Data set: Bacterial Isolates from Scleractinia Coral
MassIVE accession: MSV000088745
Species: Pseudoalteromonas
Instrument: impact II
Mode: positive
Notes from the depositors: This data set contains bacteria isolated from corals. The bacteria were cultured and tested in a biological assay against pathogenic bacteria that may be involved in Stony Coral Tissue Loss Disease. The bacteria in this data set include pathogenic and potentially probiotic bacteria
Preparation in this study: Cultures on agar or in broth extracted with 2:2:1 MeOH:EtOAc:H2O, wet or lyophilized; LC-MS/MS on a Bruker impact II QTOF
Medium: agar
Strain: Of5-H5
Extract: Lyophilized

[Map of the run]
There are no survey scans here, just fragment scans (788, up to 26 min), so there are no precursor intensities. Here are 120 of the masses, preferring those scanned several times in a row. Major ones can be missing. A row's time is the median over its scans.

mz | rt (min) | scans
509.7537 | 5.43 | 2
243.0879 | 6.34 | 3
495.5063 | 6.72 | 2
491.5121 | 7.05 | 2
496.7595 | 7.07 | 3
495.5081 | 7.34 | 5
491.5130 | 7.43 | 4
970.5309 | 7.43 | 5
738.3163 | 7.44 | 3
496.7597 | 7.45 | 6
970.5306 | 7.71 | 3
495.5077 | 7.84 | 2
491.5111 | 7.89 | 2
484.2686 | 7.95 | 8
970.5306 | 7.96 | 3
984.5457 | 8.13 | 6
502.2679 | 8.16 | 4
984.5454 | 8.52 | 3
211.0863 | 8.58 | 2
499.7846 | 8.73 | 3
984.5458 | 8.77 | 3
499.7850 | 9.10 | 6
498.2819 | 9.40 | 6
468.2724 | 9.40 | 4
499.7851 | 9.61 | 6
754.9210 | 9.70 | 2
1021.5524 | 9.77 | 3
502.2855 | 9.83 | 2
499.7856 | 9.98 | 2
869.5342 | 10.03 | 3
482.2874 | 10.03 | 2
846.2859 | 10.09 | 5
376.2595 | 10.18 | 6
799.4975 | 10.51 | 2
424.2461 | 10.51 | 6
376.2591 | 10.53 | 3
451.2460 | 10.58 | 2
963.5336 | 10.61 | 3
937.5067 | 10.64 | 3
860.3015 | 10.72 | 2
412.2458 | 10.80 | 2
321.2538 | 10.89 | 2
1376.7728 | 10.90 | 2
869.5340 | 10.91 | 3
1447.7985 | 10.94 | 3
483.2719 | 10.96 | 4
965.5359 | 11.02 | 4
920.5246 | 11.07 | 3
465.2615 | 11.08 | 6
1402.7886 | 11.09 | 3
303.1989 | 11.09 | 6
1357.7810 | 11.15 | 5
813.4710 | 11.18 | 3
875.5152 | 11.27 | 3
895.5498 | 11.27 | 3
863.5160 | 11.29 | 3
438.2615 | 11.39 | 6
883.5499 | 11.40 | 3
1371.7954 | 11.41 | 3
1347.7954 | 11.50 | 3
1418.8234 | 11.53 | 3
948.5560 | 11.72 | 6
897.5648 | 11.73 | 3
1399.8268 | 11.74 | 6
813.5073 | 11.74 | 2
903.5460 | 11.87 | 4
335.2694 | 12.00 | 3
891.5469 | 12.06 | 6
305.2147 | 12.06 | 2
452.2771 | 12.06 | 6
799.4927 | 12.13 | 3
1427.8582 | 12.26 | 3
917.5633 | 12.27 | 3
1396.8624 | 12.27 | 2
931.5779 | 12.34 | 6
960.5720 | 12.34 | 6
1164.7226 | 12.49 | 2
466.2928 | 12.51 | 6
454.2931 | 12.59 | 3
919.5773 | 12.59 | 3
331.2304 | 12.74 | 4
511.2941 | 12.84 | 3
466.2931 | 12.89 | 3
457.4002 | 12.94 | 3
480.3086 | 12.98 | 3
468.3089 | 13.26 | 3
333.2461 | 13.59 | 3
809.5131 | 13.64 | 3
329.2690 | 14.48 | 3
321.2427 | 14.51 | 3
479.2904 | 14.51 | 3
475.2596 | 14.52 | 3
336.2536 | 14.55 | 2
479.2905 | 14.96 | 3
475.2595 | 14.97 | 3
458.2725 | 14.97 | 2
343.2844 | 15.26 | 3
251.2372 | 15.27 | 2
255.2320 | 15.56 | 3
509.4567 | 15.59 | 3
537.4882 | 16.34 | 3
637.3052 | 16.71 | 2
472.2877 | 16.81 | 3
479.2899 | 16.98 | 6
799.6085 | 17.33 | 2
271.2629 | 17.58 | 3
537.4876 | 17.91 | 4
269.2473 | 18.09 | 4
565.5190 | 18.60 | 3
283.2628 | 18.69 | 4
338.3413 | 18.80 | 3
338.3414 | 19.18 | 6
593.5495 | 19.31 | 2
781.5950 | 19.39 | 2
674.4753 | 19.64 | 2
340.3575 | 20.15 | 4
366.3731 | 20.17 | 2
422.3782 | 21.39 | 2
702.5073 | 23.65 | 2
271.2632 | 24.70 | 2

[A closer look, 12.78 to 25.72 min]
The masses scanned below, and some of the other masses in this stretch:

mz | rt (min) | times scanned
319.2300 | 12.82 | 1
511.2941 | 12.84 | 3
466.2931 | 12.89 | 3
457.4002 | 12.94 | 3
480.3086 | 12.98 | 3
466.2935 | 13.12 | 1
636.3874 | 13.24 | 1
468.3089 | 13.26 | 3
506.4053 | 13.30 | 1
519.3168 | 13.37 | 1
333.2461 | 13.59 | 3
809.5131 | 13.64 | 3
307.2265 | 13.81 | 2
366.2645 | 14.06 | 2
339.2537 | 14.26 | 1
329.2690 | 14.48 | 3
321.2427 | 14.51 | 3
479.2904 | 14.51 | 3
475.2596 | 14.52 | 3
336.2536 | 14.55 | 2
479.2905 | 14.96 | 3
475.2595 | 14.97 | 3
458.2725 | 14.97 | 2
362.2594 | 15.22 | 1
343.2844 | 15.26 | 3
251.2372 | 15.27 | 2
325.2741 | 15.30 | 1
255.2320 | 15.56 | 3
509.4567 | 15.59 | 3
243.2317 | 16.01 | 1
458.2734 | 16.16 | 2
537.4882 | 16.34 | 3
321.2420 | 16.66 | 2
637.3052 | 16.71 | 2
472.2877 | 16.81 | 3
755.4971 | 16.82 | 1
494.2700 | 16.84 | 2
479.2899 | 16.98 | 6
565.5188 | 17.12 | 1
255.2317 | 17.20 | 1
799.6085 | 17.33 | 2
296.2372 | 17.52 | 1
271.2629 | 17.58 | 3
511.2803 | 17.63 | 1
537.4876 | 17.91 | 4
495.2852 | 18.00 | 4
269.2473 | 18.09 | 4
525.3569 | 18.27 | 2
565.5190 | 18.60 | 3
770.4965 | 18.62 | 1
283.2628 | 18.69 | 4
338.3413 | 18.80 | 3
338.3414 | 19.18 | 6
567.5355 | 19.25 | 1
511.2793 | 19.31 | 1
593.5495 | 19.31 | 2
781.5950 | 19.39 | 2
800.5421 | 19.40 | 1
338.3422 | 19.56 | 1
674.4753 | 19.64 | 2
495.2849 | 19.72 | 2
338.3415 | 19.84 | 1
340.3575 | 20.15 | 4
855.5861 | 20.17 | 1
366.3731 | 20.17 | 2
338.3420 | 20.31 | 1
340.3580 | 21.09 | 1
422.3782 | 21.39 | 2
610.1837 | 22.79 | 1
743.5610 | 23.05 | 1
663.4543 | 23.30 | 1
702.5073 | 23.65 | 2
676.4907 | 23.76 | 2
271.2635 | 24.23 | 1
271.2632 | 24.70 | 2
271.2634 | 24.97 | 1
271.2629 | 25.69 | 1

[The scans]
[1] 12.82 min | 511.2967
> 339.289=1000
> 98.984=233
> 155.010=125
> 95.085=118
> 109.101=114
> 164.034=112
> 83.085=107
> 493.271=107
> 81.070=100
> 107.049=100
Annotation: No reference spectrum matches. No confident formula. Small ions: 109.101 C8H13+, 95.085 C7H11+, 83.085 C6H11+, 81.070 C6H9+.

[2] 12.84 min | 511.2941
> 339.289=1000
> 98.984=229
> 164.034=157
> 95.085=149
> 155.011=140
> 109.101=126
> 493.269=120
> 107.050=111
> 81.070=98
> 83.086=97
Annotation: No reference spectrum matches. No confident formula. Small ions: 109.101 C8H13+, 107.050 C7H7O+, 95.085 C7H11+, 83.086 C6H11+, 81.070 C6H9+.

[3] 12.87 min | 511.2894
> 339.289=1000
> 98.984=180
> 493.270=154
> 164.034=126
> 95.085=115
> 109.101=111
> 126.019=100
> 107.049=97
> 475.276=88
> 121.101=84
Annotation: Ion formula probably C26H40N4NaO5+. The call may need more than this one scan.

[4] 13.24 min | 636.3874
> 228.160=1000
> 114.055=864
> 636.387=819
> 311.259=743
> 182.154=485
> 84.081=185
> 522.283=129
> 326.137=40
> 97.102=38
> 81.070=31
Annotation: Ion C31H59NO10P+, likely [M+H]+ of C31H58NO10P; structure open. (p = 0.98). Likely class: Glycerophospholipids.
Chance of each structure for C31H58NO10P [M+H]+: 0.45 CCCCCCC=CCCCCCCCC(=O)OCC(O)COP(=O)(O)OCC(NC(=O)CCCCCCCC)C(=O)O; 0.55 something else
Assigned peaks: m/z 636.387 precursor; m/z 522.283 C24H45NO9P+; m/z 311.259 C19H35O3+; m/z 228.160 C12H22NO3+; m/z 182.154 C11H20NO+; m/z 114.055 C5H8NO2+; m/z 84.081 C5H10N+

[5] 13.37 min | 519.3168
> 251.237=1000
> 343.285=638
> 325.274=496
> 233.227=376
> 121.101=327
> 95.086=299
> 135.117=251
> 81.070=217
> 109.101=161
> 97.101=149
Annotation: Ion C26H47O10+, likely [M+H]+ of C26H46O10; structure open. (p = 0.96).
Assigned peaks: m/z 343.285 C20H39O4+; m/z 325.274 C20H37O3+; m/z 251.237 C17H31O+; m/z 233.227 C17H29+; m/z 135.117 C10H15+; m/z 121.101 C9H13+; m/z 109.101 C8H13+; m/z 97.101 C7H13+; m/z 95.086 C7H11+; m/z 81.070 C6H9+

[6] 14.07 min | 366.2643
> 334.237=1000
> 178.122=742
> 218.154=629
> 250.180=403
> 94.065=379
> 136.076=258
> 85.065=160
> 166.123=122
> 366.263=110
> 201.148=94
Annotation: Ion C21H36NO4+, likely [M+H]+ of C21H35NO4; structure open. (p = 0.98).
Assigned peaks: m/z 366.263 precursor; m/z 334.237 C20H32NO3+ (CH4O lost); m/z 250.180 C15H24NO2+; m/z 218.154 C14H20NO+; m/z 201.148 C11H21O3+; m/z 178.122 C11H16NO+; m/z 166.123 C10H16NO+; m/z 136.076 C8H10NO+; m/z 94.065 C6H8N+; m/z 85.065 C5H9O+

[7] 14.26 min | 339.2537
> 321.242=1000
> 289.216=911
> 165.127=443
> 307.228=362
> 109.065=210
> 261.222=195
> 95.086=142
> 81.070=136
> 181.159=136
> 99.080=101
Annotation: Ion C20H35O4+, likely [M+H]+ of C20H34O4; structure open. (p = 0.96).
Assigned peaks: m/z 321.242 C20H33O3+ (H2O lost); m/z 307.228 C19H31O3+ (CH4O lost); m/z 289.216 C19H29O2+; m/z 261.222 C18H29O+ (C2H6O3 lost); m/z 181.159 C12H21O+; m/z 165.127 C11H17O+; m/z 109.065 C7H9O+; m/z 99.080 C6H11O+; m/z 95.086 C7H11+; m/z 81.070 C6H9+

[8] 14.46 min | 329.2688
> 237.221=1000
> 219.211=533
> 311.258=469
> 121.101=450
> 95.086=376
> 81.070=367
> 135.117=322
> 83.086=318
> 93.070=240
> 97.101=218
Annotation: Ion C19H37O4+, likely [M+H]+ of C19H36O4; structure open. (p = 0.96). Likely class: Glycerolipids.
Assigned peaks: m/z 311.258 C19H35O3+ (H2O lost); m/z 237.221 C16H29O+ (C3H8O3 lost); m/z 219.211 C16H27+; m/z 135.117 C10H15+; m/z 121.101 C9H13+; m/z 97.101 C7H13+; m/z 95.086 C7H11+; m/z 93.070 C7H9+; m/z 83.086 C6H11+; m/z 81.070 C6H9+

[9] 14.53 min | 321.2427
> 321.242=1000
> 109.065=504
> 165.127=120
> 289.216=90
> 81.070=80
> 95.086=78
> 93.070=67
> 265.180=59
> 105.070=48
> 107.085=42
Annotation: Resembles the [M+H]+ spectrum of Methyltestosterone (CC12CCC(=O)C=C1CCC1C2CCC2(C)C1CCC2(C)O, m/z 303.2319); the precursor differs by +H2O. Ion formula C20H33O3+. The scaffold is a hypothesis.
Assigned peaks: m/z 321.242 precursor; m/z 165.127 C11H17O+; m/z 109.065 C7H9O+; m/z 107.085 C8H11+; m/z 105.070 C8H9+; m/z 95.086 C7H11+; m/z 93.070 C7H9+; m/z 81.070 C6H9+

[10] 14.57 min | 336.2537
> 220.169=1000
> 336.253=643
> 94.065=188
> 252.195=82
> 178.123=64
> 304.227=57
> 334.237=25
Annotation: Ion C20H34NO3+, likely [M+H]+ of C20H33NO3; structure open. (p = 0.72).
Assigned peaks: m/z 336.253 precursor; m/z 304.227 C19H30NO2+ (CH4O lost); m/z 252.195 C15H26NO2+ (C5H8O lost); m/z 220.169 C14H22NO+; m/z 178.123 C11H16NO+; m/z 94.065 C6H8N+

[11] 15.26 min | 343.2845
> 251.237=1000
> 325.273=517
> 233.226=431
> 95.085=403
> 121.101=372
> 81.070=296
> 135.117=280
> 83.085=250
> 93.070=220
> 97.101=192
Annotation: [M+H]+ of MG 17:1, C20H38O4. (p = 0.97).
Assigned peaks: m/z 325.273 C20H37O3+ (H2O lost); m/z 251.237 C17H31O+ (C3H8O3 lost); m/z 233.226 C17H29+; m/z 135.117 C10H15+; m/z 121.101 C9H13+; m/z 97.101 C7H13+; m/z 95.085 C7H11+; m/z 93.070 C7H9+; m/z 83.085 C6H11+; m/z 81.070 C6H9+

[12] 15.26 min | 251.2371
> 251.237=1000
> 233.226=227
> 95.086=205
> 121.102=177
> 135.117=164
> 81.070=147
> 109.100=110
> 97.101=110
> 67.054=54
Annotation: Ion formula C17H31O+; adduct and structure open. Possibly formed in the source. (p = 1.00).
Assigned peaks: m/z 251.237 precursor; m/z 233.226 C17H29+ (H2O lost); m/z 135.117 C10H15+; m/z 121.102 C9H13+; m/z 109.100 C8H13+; m/z 97.101 C7H13+; m/z 95.086 C7H11+; m/z 81.070 C6H9+; m/z 67.054 C5H7+

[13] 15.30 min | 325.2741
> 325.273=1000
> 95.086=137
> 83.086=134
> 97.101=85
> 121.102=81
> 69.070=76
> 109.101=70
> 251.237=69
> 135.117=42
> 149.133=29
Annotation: Appears at about the same time as scan 11, and together they fit one molecule, C20H38O4, as [M+H]+ there and [M+H-H2O]+ here. So this ion is probably C20H37O3+.
Assigned peaks: m/z 325.273 precursor; m/z 251.237 C17H31O+ (C3H6O2 lost); m/z 149.133 C11H17+; m/z 135.117 C10H15+; m/z 121.102 C9H13+; m/z 109.101 C8H13+; m/z 97.101 C7H13+; m/z 95.086 C7H11+; m/z 83.086 C6H11+; m/z 69.070 C5H9+

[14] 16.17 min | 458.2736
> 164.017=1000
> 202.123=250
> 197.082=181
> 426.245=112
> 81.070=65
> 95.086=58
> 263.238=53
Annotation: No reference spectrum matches. No confident formula. Small ions: 95.086 C7H11+, 81.070 C6H9+.

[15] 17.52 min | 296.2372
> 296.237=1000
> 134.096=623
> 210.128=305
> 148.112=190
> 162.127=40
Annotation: Ion C21H30N+, likely [M+H]+ of C21H29N; structure open. (p = 0.95).
Assigned peaks: m/z 296.237 precursor; m/z 210.128 C15H16N+ (C6H14 lost); m/z 162.127 C11H16N+; m/z 148.112 C10H14N+; m/z 134.096 C9H12N+

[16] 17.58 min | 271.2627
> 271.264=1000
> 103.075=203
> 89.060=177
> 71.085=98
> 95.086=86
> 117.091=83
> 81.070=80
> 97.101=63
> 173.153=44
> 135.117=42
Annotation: Ion C17H35O2+, likely [M+H]+ of C17H34O2; structure open. (p = 0.98). Likely class: Fatty Acyls.
Chance of each structure for C17H34O2 [M+H]+: 0.21 FA 17:0, CCCCCCCCCCCCCCCCC(=O)O; 0.08 Ethyl pentadecanoate, CCCCCCCCCCCCCCC(=O)OCC; 0.71 something else
Assigned peaks: m/z 271.264 precursor; m/z 173.153 C10H21O2+ (C7H14 lost); m/z 135.117 C10H15+; m/z 117.091 C6H13O2+; m/z 103.075 C5H11O2+; m/z 97.101 C7H13+; m/z 95.086 C7H11+; m/z 81.070 C6H9+; m/z 71.085 C5H11+

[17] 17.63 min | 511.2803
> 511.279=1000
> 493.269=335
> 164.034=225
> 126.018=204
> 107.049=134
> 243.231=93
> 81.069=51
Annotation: Ion C29H39N2O6+, likely [M+H]+ of C29H38N2O6; structure open. (p = 0.90).
Chance of each structure for C29H38N2O6 [M+H]+: 0.17 Maltophilin, CCC1CC2CC3C4CC=CC(=O)NCCC(O)C5NC(=O)C(=C(O)C=CC4CC(=O)C3C2C1C)C5=O; 0.83 something else
Assigned peaks: m/z 511.279 precursor; m/z 493.269 C29H37N2O5+ (H2O lost); m/z 243.231 C15H31O2+; m/z 164.034 C8H6NO3+; m/z 126.018 C5H4NO3+; m/z 107.049 C7H7O+; m/z 81.069 C6H9+

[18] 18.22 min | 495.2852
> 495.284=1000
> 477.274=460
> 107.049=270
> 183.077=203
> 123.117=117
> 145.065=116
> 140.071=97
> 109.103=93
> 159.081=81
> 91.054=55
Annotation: Ion C29H39N2O5+, likely [M+H]+ of C29H38N2O5; structure open. (p = 0.86).
Chance of each structure for C29H38N2O5 [M+H]+: 0.10 Ikarugamycin epoxide, CCC1C(C)CC2C3CC4C=CC(O)=C5C(=O)NC(CCCNC(=O)C=CCC4C3C3OC3C12)C5=O; 0.10 Xanthobaccin C, CCC1CC2CC3C4CC=CC(=O)NCCCC5NC(=O)C(=C5O)C(=O)C=CC4CC(=O)C3C2C1C; 0.80 something else
Assigned peaks: m/z 495.284 precursor; m/z 477.274 C29H37N2O4+ (H2O lost); m/z 183.077 C8H11N2O3+; m/z 159.081 C11H11O+; m/z 145.065 C10H9O+; m/z 140.071 C7H10NO2+; m/z 123.117 C9H15+; m/z 107.049 C7H7O+; m/z 91.054 C7H7+

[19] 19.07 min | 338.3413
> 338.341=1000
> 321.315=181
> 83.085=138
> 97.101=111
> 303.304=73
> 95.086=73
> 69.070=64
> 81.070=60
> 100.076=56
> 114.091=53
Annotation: Ion C22H44NO+, likely [M+H]+ of C22H43NO; structure open. (p = 0.97). Likely class: Fatty Acyls.
Assigned peaks: m/z 338.341 precursor; m/z 321.315 C22H41O+ (NH3 lost); m/z 303.304 C22H39+ (H2O + NH3 lost); m/z 114.091 C6H12NO+; m/z 100.076 C5H10NO+; m/z 97.101 C7H13+; m/z 95.086 C7H11+; m/z 83.085 C6H11+; m/z 81.070 C6H9+; m/z 69.070 C5H9+

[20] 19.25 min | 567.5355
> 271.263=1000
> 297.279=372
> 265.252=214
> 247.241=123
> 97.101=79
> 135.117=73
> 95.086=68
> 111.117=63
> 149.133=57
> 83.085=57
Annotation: Ion formula C36H71O4+; adduct and structure open. (p = 0.97). Likely class: Fatty Acyls.
Assigned peaks: m/z 297.279 C19H37O2+; m/z 271.263 C17H35O2+; m/z 265.252 C18H33O+; m/z 247.241 C18H31+; m/z 149.133 C11H17+; m/z 135.117 C10H15+; m/z 111.117 C8H15+; m/z 97.101 C7H13+; m/z 95.086 C7H11+; m/z 83.085 C6H11+

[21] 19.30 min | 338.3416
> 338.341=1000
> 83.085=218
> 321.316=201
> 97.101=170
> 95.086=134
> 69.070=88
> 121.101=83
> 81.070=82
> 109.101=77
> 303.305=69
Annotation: Ion C22H44NO+, likely [M+H]+ of C22H43NO; structure open. (p = 0.99). Likely class: Fatty Acyls.
Assigned peaks: m/z 338.341 precursor; m/z 321.316 C22H41O+ (NH3 lost); m/z 303.305 C22H39+ (H2O + NH3 lost); m/z 121.101 C9H13+; m/z 109.101 C8H13+; m/z 97.101 C7H13+; m/z 95.086 C7H11+; m/z 83.085 C6H11+; m/z 81.070 C6H9+; m/z 69.070 C5H9+

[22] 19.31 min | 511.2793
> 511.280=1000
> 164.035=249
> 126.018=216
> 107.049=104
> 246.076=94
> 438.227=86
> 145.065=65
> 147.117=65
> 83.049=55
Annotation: Ion formula probably C29H39N2O6+. (p = 0.66).
Assigned peaks: m/z 511.280 precursor; m/z 438.227 C26H32NO5+ (C3H7NO lost); m/z 246.076 C13H12NO4+; m/z 164.035 C8H6NO3+; m/z 147.117 C11H15+; m/z 145.065 C10H9O+; m/z 126.018 C5H4NO3+; m/z 107.049 C7H7O+; m/z 83.049 C5H7O+

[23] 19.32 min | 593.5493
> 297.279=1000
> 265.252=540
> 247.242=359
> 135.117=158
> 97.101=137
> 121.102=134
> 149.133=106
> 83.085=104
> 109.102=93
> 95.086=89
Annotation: Ion formula C38H73O4+; adduct and structure open. (p = 0.98). Likely class: Fatty Acyls.
Assigned peaks: m/z 297.279 C19H37O2+; m/z 265.252 C18H33O+; m/z 247.242 C18H31+; m/z 149.133 C11H17+; m/z 135.117 C10H15+; m/z 121.102 C9H13+; m/z 109.102 C8H13+; m/z 97.101 C7H13+; m/z 95.086 C7H11+; m/z 83.085 C6H11+

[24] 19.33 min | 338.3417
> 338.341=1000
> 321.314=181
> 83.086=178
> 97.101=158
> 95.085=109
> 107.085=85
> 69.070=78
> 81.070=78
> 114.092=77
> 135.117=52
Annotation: Ion C22H44NO+, likely [M+H]+ of C22H43NO; structure open. (p = 0.94). Likely class: Fatty Acyls.
Assigned peaks: m/z 338.341 precursor; m/z 321.314 C22H41O+ (NH3 lost); m/z 135.117 C10H15+; m/z 114.092 C6H12NO+; m/z 107.085 C8H11+; m/z 97.101 C7H13+; m/z 95.085 C7H11+; m/z 83.086 C6H11+; m/z 81.070 C6H9+; m/z 69.070 C5H9+

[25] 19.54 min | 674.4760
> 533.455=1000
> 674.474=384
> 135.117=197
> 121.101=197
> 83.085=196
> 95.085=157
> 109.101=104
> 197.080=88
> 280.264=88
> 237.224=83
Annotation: [M+H]+ of PE 31:2, C36H68NO8P (rule-based lipid annotation). Only the total of carbons and double bonds is known.
Assigned peaks: m/z 674.474 precursor; m/z 533.455 C34H61O4+; m/z 280.264 C18H34NO+; m/z 197.080 C10H13O4+; m/z 135.117 C10H15+; m/z 121.101 C9H13+; m/z 109.101 C8H13+; m/z 95.085 C7H11+; m/z 83.085 C6H11+

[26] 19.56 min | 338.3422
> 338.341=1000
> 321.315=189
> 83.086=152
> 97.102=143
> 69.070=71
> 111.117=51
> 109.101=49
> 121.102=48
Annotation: Ion formula C22H44NO+; adduct and structure open. (p = 1.00). Likely class: Fatty Acyls.
Assigned peaks: m/z 338.341 precursor; m/z 321.315 C22H41O+ (NH3 lost); m/z 121.102 C9H13+; m/z 111.117 C8H15+; m/z 109.101 C8H13+; m/z 97.102 C7H13+; m/z 83.086 C6H11+; m/z 69.070 C5H9+

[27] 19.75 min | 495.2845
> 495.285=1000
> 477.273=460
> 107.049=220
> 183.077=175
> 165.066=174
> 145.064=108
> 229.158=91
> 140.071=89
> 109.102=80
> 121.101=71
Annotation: Ion C29H39N2O5+, likely [M+H]+ of C29H38N2O5; structure open. (p = 0.84).
Chance of each structure for C29H38N2O5 [M+H]+: 0.10 Ikarugamycin epoxide, CCC1C(C)CC2C3CC4C=CC(O)=C5C(=O)NC(CCCNC(=O)C=CCC4C3C3OC3C12)C5=O; 0.10 Xanthobaccin C, CCC1CC2CC3C4CC=CC(=O)NCCCC5NC(=O)C(=C5O)C(=O)C=CC4CC(=O)C3C2C1C; 0.80 something else
Assigned peaks: m/z 495.285 precursor; m/z 477.273 C29H37N2O4+ (H2O lost); m/z 229.158 C16H21O+; m/z 183.077 C8H11N2O3+; m/z 165.066 C8H9N2O2+; m/z 145.064 C10H9O+; m/z 140.071 C7H10NO2+; m/z 121.101 C9H13+; m/z 109.102 C8H13+; m/z 107.049 C7H7O+

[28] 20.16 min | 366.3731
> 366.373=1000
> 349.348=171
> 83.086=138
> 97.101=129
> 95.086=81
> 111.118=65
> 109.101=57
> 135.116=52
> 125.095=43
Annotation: Ion formula C24H48NO+; adduct and structure open. (p = 1.00).
Assigned peaks: m/z 366.373 precursor; m/z 349.348 C24H45O+ (NH3 lost); m/z 135.116 C10H15+; m/z 109.101 C8H13+; m/z 97.101 C7H13+; m/z 95.086 C7H11+; m/z 83.086 C6H11+

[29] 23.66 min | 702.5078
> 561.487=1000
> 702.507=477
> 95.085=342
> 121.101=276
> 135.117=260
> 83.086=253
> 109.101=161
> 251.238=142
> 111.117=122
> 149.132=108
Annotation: PE 33:2, C38H72NO8P, [M+H]+; phosphatidylethanolamine by its class-specific fragments.
Assigned peaks: m/z 702.507 precursor; m/z 561.487 C36H65O4+; m/z 251.238 C17H31O+; m/z 149.132 C11H17+; m/z 135.117 C10H15+; m/z 121.101 C9H13+; m/z 111.117 C8H15+; m/z 109.101 C8H13+; m/z 95.085 C7H11+; m/z 83.086 C6H11+

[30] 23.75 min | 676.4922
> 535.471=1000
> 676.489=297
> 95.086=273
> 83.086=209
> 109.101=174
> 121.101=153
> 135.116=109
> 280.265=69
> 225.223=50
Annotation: Fragments are those of a phosphatidylethanolamine. Mass fits PE 31:1, C36H70NO8P, as [M+H]+.
Assigned peaks: m/z 676.489 precursor; m/z 535.471 C34H63O4+; m/z 280.265 C18H34NO+; m/z 135.116 C10H15+; m/z 121.101 C9H13+; m/z 109.101 C8H13+; m/z 95.086 C7H11+; m/z 83.086 C6H11+

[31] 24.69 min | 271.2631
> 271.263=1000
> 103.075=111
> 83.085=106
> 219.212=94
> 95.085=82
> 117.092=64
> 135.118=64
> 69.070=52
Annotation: Tentatively Methyl hexadecanoate, CCCCCCCCCCCCCCCC(=O)OC or a related isomer (C17H34O2, [M+H]+). (p = 0.53).
Chance of each structure for C17H34O2 [M+H]+: 0.47 Methyl hexadecanoate, CCCCCCCCCCCCCCCC(=O)OC; 0.53 something else
Assigned peaks: m/z 271.263 precursor; m/z 219.212 C16H27+; m/z 135.118 C10H15+; m/z 117.092 C6H13O2+; m/z 103.075 C5H11O2+; m/z 95.085 C7H11+; m/z 83.085 C6H11+; m/z 69.070 C5H9+

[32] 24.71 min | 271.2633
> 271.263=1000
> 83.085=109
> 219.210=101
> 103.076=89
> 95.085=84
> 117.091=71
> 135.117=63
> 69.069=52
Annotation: Ion C17H35O2+, likely [M+H]+ of C17H34O2; structure open. (p = 0.97).
Assigned peaks: m/z 271.263 precursor; m/z 219.210 C16H27+; m/z 135.117 C10H15+; m/z 117.091 C6H13O2+; m/z 103.076 C5H11O2+; m/z 95.085 C7H11+; m/z 83.085 C6H11+; m/z 69.069 C5H9+

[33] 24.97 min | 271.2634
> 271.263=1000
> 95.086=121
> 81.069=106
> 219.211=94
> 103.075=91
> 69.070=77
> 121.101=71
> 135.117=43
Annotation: Ion C17H35O2+, likely [M+H]+ of C17H34O2; structure open. (p = 0.95).
Chance of each structure for C17H34O2 [M+H]+: 0.42 Methyl hexadecanoate, CCCCCCCCCCCCCCCC(=O)OC; 0.58 something else
Assigned peaks: m/z 271.263 precursor; m/z 219.211 C16H27+; m/z 135.117 C10H15+; m/z 121.101 C9H13+; m/z 103.075 C5H11O2+; m/z 95.086 C7H11+; m/z 81.069 C6H9+; m/z 69.070 C5H9+

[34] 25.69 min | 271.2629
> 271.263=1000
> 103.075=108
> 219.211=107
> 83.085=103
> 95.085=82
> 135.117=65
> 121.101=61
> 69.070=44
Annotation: Tentatively Methyl hexadecanoate, CCCCCCCCCCCCCCCC(=O)OC or a related isomer (C17H34O2, [M+H]+). (p = 0.56).
Assigned peaks: m/z 271.263 precursor; m/z 219.211 C16H27+; m/z 135.117 C10H15+; m/z 121.101 C9H13+; m/z 103.075 C5H11O2+; m/z 95.085 C7H11+; m/z 83.085 C6H11+; m/z 69.070 C5H9+

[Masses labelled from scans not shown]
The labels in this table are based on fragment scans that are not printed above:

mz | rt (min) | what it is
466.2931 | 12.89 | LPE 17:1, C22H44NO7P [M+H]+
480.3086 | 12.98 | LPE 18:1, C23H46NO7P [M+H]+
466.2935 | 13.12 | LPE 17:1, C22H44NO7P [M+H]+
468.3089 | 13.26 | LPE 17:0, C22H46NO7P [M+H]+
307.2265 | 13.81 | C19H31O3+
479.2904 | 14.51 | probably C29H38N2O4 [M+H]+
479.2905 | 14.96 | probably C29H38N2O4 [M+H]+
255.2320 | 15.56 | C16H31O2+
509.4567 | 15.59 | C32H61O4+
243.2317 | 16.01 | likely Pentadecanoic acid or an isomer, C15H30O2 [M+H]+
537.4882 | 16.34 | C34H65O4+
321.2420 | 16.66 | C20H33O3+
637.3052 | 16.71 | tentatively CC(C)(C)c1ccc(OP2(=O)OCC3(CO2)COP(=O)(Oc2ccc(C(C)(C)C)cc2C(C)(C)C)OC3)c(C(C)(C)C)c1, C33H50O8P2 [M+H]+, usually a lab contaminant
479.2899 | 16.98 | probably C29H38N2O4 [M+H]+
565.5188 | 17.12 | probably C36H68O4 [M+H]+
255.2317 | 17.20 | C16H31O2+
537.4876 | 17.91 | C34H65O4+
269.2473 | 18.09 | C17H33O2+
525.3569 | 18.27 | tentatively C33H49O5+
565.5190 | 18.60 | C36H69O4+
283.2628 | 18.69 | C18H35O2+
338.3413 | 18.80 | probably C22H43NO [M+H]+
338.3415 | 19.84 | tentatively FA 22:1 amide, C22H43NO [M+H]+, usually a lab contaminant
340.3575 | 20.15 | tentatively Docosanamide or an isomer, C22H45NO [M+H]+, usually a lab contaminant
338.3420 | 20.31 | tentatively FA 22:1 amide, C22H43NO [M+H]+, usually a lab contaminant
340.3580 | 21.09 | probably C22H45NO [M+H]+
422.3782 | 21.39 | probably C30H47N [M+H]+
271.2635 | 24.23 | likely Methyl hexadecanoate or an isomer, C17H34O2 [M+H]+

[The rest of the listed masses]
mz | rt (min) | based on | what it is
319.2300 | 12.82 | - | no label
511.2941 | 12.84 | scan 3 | tentatively C26H40N4NaO5+
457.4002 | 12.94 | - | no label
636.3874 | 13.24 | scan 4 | probably C31H58NO10P [M+H]+
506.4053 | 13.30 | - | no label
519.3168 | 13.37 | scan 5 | probably C26H46O10 [M+H]+
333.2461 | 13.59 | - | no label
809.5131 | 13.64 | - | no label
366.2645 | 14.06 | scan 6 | probably C21H35NO4 [M+H]+
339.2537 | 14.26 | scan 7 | probably C20H34O4 [M+H]+
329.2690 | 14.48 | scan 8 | probably C19H36O4 [M+H]+
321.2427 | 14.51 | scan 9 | C20H33O3+
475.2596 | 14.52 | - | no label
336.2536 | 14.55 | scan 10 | probably C20H33NO3 [M+H]+
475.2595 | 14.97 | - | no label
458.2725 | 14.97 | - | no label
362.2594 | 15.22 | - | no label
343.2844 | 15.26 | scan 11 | MG 17:1, C20H38O4 [M+H]+
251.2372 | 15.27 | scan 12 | C17H31O+
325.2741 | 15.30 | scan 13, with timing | probably [M+H-H2O]+ of the molecule that gives 343.2844 (MG 17:1)
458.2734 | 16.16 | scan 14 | no label
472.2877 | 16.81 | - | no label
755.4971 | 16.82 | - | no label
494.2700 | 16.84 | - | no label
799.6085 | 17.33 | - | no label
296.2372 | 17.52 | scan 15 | probably C21H29N [M+H]+
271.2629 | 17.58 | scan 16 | probably C17H34O2 [M+H]+
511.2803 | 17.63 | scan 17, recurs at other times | probably C29H38N2O6 [M+H]+ (perhaps background, or a peak's tail)
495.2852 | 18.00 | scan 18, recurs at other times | probably C29H38N2O5 [M+H]+ (perhaps background, or a peak's tail)
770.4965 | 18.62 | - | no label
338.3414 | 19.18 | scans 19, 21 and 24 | probably C22H43NO [M+H]+
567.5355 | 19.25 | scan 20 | C36H71O4+
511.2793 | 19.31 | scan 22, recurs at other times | tentatively C29H39N2O6+ (perhaps background, or a peak's tail)
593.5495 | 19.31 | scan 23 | C38H73O4+
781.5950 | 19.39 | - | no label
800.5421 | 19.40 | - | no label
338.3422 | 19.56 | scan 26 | C22H44NO+
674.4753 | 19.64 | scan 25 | PE 31:2, C36H68NO8P [M+H]+
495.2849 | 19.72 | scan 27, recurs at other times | probably C29H38N2O5 [M+H]+ (perhaps background, or a peak's tail)
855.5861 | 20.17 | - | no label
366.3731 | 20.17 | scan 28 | C24H48NO+
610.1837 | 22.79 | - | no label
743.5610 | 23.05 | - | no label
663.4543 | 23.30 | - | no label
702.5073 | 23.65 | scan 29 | PE 33:2, C38H72NO8P [M+H]+
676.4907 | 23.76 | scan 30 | PE 31:1, C36H70NO8P [M+H]+
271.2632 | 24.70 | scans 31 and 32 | tentatively Methyl hexadecanoate or an isomer, C17H34O2 [M+H]+
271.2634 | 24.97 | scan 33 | probably C17H34O2 [M+H]+
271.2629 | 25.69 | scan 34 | tentatively Methyl hexadecanoate or an isomer, C17H34O2 [M+H]+

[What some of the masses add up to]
- At 15.26 min, 2 masses probably come from one molecule, MG 17:1 (C20H38O4): 343.2844 [M+H]+ and 325.2741 [M+H-H2O]+.